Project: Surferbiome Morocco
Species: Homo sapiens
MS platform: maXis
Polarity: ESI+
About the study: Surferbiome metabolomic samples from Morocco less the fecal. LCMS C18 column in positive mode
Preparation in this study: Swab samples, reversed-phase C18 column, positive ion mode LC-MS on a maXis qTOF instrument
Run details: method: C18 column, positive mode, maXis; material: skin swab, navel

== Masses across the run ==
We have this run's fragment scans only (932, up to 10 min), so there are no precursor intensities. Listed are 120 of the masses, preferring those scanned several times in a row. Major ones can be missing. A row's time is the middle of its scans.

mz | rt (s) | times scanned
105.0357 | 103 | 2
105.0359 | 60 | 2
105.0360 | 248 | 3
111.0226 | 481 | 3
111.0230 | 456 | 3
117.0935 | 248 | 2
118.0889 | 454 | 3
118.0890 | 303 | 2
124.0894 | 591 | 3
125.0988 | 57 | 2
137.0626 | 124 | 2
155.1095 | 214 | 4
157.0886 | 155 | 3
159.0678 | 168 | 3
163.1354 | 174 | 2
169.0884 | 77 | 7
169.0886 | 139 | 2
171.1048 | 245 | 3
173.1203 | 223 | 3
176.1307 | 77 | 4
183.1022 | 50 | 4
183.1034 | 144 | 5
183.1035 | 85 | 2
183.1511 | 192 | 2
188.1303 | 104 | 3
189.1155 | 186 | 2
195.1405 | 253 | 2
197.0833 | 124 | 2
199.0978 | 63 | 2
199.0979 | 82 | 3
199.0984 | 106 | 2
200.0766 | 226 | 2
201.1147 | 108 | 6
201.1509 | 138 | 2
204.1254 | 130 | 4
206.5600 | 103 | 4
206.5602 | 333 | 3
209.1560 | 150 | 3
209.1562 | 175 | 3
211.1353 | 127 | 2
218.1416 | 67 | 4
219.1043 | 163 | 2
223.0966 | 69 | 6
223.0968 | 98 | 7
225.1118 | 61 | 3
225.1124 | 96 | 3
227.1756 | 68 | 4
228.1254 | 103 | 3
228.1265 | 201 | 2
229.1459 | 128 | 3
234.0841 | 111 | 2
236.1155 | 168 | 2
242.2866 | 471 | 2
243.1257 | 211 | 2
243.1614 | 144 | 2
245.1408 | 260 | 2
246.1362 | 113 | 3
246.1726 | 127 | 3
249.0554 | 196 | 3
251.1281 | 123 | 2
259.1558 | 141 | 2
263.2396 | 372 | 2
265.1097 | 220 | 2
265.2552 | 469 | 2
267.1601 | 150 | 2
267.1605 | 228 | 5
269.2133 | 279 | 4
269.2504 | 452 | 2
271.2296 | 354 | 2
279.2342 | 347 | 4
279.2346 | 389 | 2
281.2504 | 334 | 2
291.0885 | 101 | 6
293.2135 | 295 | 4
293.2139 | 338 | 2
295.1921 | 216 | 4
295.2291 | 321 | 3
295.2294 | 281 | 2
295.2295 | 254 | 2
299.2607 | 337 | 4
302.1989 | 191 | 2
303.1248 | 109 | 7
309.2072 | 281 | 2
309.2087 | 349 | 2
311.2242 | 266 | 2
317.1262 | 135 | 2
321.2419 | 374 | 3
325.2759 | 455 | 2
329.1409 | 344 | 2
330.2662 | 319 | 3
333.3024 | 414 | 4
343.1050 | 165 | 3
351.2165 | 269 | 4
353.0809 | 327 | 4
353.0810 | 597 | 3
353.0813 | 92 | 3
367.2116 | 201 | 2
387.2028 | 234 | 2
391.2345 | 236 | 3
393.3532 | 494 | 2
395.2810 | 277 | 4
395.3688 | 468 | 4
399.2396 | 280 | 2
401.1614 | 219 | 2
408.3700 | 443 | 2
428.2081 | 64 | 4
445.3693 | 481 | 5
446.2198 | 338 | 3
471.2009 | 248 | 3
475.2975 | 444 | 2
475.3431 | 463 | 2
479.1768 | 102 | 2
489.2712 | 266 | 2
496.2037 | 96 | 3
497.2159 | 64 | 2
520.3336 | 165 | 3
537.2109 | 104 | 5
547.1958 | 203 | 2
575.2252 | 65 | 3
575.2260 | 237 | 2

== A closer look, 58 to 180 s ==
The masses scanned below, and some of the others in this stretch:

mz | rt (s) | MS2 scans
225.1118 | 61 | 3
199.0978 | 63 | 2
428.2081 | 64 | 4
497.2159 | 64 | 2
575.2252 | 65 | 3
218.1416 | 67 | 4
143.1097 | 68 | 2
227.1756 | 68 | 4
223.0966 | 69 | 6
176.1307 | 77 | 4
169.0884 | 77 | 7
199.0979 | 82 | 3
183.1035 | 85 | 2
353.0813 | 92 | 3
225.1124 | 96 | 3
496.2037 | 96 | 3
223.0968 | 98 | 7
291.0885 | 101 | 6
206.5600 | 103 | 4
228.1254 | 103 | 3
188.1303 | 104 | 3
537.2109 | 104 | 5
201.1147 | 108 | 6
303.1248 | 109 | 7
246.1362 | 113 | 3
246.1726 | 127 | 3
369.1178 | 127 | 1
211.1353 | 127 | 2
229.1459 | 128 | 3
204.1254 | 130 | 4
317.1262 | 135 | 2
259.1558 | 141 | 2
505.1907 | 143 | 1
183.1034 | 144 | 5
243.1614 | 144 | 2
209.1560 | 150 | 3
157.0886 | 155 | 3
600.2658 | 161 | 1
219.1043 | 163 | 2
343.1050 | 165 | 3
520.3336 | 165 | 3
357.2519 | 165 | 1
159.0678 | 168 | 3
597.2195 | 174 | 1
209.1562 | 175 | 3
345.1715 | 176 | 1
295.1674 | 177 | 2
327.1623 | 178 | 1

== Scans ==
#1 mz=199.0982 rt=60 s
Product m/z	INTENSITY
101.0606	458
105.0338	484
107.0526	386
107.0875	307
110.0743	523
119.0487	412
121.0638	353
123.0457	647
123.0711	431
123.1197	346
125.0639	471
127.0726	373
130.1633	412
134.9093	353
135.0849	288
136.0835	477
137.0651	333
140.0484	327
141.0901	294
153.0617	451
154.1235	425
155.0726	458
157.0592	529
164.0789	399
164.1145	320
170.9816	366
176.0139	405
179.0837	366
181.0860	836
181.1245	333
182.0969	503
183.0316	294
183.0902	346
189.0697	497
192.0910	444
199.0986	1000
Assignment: Best ion formula, uncertain: C10H15O4+. Much of the strong signal is not assigned to this ion.

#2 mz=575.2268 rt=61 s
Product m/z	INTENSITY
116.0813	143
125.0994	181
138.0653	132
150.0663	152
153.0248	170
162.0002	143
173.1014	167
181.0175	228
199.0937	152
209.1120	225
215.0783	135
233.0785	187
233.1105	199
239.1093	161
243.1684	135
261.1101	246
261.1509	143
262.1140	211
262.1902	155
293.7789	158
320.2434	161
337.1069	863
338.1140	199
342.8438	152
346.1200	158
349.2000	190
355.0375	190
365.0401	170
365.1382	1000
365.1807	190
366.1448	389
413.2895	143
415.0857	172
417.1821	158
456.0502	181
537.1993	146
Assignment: Likely formula C31H36O9 ([M+Na]+, ion C31H36NaO9+). This scan alone may not settle the call.
Peak formulas, by exact mass: 415.0857: C22H16NaO7+; 261.1101: C13H18NaO4+; 239.1093: C16H15O2+; 233.0785: C11H14NaO4+; 215.0783: C6H15O8+; 199.0937: C8H16NaO4+

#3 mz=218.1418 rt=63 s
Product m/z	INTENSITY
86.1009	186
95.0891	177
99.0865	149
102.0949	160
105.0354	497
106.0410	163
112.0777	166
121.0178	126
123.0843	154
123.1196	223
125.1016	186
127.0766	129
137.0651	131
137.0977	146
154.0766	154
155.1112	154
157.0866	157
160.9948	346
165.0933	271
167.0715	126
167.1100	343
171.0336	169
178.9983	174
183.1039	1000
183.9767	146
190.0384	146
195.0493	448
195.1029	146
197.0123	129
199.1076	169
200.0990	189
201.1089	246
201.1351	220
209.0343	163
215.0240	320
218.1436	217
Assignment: The ion is C10H20NO4+. This scan alone may not settle the call. Much of the strong signal is not assigned to this ion.

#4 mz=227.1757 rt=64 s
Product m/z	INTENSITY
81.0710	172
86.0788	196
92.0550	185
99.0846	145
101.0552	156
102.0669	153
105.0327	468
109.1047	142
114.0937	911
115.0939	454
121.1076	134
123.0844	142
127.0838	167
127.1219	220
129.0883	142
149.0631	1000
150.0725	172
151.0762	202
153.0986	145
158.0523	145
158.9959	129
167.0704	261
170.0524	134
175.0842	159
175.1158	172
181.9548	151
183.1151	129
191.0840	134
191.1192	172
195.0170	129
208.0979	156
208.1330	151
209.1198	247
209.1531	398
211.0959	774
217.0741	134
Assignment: The ion is C12H23N2O2+. This scan alone may not settle the call. Much of the strong signal is not assigned to this ion.

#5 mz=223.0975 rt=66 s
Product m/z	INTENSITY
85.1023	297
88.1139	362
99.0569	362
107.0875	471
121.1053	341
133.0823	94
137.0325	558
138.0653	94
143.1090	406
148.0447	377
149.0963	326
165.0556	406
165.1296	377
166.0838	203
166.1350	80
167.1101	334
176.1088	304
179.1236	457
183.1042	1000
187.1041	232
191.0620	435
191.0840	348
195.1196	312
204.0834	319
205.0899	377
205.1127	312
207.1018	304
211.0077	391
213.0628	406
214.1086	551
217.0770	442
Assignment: Mass differences fit C2H2O3 to 149.0963. By mass alone: 107.0875 C8H11+, 99.0569 C4H7N2O+, 88.1139 C5H14N+, 85.1023 C6H13+. No confident formula. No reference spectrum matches.

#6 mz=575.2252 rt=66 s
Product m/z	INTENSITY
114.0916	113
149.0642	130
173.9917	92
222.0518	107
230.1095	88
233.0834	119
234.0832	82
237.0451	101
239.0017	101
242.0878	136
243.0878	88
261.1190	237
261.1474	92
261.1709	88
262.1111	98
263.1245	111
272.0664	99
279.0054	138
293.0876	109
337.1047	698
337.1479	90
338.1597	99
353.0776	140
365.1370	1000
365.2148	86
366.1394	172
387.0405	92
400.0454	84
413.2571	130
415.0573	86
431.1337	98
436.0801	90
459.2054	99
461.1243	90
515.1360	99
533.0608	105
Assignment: Best ion formula, uncertain: C31H36NaO9+. This scan alone may not settle the call.
Peak formulas, by exact mass: 461.1243: C24H22NaO8+; 365.1370: C20H22NaO5+; 337.1047: C18H18NaO5+; 261.1709: C13H25O5+; 261.1474: C14H22NaO3+; 233.0834: C13H13O4+

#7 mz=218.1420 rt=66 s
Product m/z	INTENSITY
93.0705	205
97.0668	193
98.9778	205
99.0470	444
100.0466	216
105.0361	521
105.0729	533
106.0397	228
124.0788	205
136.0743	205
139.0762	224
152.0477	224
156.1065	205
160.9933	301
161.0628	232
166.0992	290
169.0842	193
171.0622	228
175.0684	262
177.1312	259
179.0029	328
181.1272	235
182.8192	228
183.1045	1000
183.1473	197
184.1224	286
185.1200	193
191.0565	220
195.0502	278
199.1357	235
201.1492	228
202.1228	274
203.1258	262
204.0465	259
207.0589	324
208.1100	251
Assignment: Best ion formula, uncertain: C10H20NO4+. This scan alone may not settle the call. Much of the strong signal is not assigned to this ion.

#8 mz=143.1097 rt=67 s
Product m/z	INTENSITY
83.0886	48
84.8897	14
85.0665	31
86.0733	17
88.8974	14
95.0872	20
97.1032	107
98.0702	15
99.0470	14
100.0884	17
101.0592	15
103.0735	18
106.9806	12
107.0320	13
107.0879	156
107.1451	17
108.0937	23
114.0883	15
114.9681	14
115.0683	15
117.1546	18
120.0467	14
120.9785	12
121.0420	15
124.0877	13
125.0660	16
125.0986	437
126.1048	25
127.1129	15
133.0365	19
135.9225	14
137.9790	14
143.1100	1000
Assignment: Mass differences fit H2O to 125.0986, 2 H2O to 107.0879, CH2O2 to 97.1032, C2H4O2 to 83.0886. By mass alone: 125.0986 C8H13O+, 97.1032 C7H13+. No confident formula. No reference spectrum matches.

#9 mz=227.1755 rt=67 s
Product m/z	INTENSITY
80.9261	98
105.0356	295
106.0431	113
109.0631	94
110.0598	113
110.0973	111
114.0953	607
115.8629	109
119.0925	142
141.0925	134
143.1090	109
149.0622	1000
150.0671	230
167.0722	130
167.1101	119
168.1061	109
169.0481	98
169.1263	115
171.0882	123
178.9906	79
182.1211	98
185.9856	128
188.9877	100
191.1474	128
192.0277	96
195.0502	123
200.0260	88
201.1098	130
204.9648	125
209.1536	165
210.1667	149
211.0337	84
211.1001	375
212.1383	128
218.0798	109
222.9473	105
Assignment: Best ion formula, uncertain: C12H23N2O2+. This scan alone may not settle the call. Much of the strong signal is not assigned to this ion.

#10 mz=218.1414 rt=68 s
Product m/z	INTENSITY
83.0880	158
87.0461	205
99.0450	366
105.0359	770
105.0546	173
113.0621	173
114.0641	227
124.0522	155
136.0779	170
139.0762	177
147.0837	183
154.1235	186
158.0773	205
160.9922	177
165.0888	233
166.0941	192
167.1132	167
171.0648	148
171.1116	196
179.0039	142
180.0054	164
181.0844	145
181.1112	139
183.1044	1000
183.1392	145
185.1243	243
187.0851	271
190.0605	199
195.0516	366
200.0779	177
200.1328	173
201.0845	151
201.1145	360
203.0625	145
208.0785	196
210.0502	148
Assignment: Best ion formula, uncertain: C10H20NO4+.

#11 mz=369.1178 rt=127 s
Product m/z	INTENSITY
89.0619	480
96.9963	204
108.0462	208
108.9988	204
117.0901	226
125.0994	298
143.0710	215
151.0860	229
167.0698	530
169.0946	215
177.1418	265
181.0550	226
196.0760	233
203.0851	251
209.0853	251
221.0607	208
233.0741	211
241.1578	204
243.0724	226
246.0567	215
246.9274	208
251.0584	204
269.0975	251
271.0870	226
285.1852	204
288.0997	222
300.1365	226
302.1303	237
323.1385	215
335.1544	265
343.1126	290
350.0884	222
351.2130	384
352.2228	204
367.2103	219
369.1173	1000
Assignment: Best ion formula, uncertain: C15H22NaO9+. This ion alone may not settle the call. Much of the strong signal is not assigned to this ion.

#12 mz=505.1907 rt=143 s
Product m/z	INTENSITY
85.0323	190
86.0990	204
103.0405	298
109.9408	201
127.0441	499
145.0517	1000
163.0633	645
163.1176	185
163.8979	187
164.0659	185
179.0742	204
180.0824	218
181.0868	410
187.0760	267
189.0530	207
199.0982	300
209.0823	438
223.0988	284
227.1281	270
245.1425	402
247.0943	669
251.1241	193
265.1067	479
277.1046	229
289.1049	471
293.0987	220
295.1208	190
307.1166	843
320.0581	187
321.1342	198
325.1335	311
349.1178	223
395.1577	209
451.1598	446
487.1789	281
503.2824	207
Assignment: Mass differences fit H2O to 487.1789, 3 H2O to 451.1598, C12H20O10 to 181.0868. No confident formula. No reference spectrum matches.

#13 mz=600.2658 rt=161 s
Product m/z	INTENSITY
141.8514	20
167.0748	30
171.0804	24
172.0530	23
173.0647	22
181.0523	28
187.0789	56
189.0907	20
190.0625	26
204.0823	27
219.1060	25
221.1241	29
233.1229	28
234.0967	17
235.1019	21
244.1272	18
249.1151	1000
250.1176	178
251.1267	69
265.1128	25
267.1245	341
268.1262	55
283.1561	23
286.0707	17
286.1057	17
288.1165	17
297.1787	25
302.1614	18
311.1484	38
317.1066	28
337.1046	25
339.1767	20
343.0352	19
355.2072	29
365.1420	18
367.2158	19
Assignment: Tentative: Lyoniresinol 9'-glucoside (C28H38O13, [M+NH4]+), c1(OC)cc(C2c3c(cc(OC)c(O)c3OC)CC(CO)C2COC2OC(CO)C(O)C(O)C2O)cc(OC)c1O, or a close isomer. The isomer COc1cc(C2c3c(cc(OC)c(O)c3OC)CC(COC3OC(CO)C(O)C(O)C3O)C2CO)cc(OC)c1O fits about as well. Compound class: Lignans, neolignans and related compounds / Lignan glycosides.
Peak formulas, by exact mass: 267.1245: C14H19O5+; 249.1151: C14H17O4+; 204.0823: C15H10N+; 189.0907: C12H13O2+; 187.0789: C12H11O2+; 171.0804: C12H11O+

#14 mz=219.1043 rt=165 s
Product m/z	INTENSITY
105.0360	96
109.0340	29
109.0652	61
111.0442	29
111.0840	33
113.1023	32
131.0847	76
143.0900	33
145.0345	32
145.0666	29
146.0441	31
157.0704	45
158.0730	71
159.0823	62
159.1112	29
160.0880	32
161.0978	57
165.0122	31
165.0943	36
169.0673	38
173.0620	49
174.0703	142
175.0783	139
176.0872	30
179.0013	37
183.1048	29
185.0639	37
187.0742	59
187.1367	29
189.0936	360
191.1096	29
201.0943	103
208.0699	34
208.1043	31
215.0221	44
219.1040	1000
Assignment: Best ion formula, uncertain: C13H15O3+.
Peak formulas, by exact mass: 219.1040: precursor; 201.0943: C13H13O2+ loss of H2O; 191.1096: C12H15O2+ loss of CO; 189.0936: C12H13O2+ loss of CH2O; 175.0783: C11H11O2+ loss of C2H4O; 173.0620: C11H9O2+ loss of C2H6O; 169.0673: C12H9O+; 161.0978: C11H13O+ loss of C2H2O2; 159.0823: C11H11O+ loss of C2H4O2; 145.0666: C10H9O+ loss of C3H6O2; 111.0442: C6H7O2+; 109.0652: C7H9O+; 105.0360: C7H5O+

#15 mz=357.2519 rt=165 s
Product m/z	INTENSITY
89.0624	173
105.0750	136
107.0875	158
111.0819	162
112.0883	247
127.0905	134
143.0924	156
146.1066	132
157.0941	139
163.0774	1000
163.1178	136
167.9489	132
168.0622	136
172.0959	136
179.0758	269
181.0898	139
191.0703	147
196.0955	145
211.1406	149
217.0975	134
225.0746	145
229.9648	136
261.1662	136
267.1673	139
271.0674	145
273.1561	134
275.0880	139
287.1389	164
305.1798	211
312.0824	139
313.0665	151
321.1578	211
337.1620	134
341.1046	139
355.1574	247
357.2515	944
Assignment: By mass alone: 107.0875 C8H11+. Candidate ion formulas, none certain: C17H33N4O4+ 0.09. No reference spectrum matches.

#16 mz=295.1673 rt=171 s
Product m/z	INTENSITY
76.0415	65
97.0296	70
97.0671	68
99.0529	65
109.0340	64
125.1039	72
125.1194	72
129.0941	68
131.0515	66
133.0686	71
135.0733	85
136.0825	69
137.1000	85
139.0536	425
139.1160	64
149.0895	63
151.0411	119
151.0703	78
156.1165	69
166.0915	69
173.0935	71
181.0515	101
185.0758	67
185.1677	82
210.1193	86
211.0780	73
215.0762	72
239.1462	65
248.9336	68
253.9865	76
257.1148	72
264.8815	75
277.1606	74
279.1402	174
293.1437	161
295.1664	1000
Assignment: By mass alone: 97.0671 C6H9O+, 76.0415 C2H6NO2+. No confident formula. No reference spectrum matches.

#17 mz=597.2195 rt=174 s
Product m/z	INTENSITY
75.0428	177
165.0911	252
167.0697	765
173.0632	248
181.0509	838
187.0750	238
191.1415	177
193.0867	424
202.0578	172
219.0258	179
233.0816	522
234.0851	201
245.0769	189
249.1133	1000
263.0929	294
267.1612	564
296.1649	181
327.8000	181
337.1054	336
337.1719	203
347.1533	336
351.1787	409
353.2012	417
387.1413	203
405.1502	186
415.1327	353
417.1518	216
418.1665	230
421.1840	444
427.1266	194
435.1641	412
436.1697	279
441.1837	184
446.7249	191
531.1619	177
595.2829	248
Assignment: Mass differences fit C6H10O5 to 435.1641, C6H8O6 to 421.1840, C6H12O6 to 417.1518. No confident formula. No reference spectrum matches.

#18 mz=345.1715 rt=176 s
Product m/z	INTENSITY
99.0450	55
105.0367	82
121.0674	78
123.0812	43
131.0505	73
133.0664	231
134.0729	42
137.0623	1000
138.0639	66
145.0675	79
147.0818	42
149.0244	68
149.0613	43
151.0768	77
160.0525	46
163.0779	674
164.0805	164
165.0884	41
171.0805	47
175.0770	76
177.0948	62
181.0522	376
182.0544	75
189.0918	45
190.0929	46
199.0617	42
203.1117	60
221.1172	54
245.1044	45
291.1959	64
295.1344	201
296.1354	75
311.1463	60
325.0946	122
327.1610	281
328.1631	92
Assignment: The ion is C20H25O5+. Likely class: Dibenzylbutane lignans.
Peak formulas, by exact mass: 327.1610: C20H23O4+ loss of H2O; 295.1344: C19H19O3+; 221.1172: C13H17O3+; 199.0617: C9H11O5+; 189.0918: C12H13O2+; 181.0522: C9H9O4+; 175.0770: C11H11O2+; 171.0805: C12H11O+; 163.0779: C10H11O2+; 151.0768: C9H11O2+; 149.0613: C9H9O2+; 149.0244: C8H5O3+; 147.0818: C10H11O+; 145.0675: C10H9O+; 137.0623: C8H9O2+; 133.0664: C9H9O+; 131.0505: C9H7O+; 123.0812: C8H11O+; 121.0674: C8H9O+; 99.0450: C5H7O2+

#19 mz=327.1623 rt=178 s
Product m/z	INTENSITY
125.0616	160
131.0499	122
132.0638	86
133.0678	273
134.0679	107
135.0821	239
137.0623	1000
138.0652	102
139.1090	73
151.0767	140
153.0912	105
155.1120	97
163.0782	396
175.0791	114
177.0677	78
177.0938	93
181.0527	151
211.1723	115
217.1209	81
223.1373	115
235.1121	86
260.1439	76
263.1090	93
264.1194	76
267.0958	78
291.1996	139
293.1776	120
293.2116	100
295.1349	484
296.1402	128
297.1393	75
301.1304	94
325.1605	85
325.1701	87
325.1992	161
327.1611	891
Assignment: The ion is C20H23O4+.
Peak formulas, by exact mass: 327.1611: precursor; 295.1349: C19H19O3+ loss of CH4O; 263.1090: C18H15O2+; 235.1121: C17H15O+ loss of C3H8O3; 181.0527: C9H9O4+; 177.0938: C11H13O2+; 163.0782: C10H11O2+; 153.0912: C9H13O2+; 151.0767: C9H11O2+; 137.0623: C8H9O2+; 135.0821: C9H11O+; 131.0499: C9H7O+; 125.0616: C7H9O2+

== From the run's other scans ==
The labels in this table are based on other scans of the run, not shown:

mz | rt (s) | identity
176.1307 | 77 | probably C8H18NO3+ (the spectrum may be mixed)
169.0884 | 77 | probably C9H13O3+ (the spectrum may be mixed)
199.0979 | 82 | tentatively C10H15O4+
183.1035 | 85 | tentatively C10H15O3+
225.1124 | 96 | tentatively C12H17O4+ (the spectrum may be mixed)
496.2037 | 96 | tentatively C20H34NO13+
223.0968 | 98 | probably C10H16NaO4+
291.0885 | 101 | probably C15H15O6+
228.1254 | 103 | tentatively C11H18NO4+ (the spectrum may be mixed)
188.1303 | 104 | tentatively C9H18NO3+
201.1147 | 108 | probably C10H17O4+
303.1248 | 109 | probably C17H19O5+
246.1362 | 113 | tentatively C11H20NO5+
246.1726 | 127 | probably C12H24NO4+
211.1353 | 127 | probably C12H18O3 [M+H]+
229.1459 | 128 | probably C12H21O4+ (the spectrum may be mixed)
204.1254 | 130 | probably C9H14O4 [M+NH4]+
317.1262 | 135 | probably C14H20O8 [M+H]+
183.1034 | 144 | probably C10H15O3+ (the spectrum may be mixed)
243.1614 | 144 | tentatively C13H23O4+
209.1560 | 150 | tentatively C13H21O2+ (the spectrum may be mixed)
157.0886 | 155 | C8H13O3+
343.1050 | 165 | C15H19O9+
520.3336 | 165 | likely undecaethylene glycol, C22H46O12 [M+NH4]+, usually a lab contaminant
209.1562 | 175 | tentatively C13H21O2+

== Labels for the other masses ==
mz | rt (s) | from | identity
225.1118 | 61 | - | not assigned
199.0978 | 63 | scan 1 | tentatively C10H15O4+ (the spectrum may be mixed)
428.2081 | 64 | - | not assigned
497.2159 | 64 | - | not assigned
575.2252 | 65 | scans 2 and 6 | probably C31H36O9 [M+Na]+
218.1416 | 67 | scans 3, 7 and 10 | probably C10H20NO4+ (the spectrum may be mixed)
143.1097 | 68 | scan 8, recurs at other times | not assigned (perhaps background, or a peak's tail)
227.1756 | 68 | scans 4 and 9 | probably C12H23N2O2+ (the spectrum may be mixed)
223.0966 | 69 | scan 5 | not assigned
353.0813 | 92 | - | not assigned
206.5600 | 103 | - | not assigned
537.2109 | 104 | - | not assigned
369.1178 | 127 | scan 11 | tentatively C15H22NaO9+ (the spectrum may be mixed)
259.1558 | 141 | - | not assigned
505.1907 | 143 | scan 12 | not assigned
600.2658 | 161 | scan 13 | tentatively Lyoniresinol 9'-glucoside or an isomer, C28H38O13 [M+NH4]+
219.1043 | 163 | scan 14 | tentatively C13H15O3+
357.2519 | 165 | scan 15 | not assigned
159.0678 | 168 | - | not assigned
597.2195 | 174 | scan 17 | not assigned
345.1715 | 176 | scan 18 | C20H25O5+
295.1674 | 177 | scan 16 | not assigned
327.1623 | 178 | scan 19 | C20H23O4+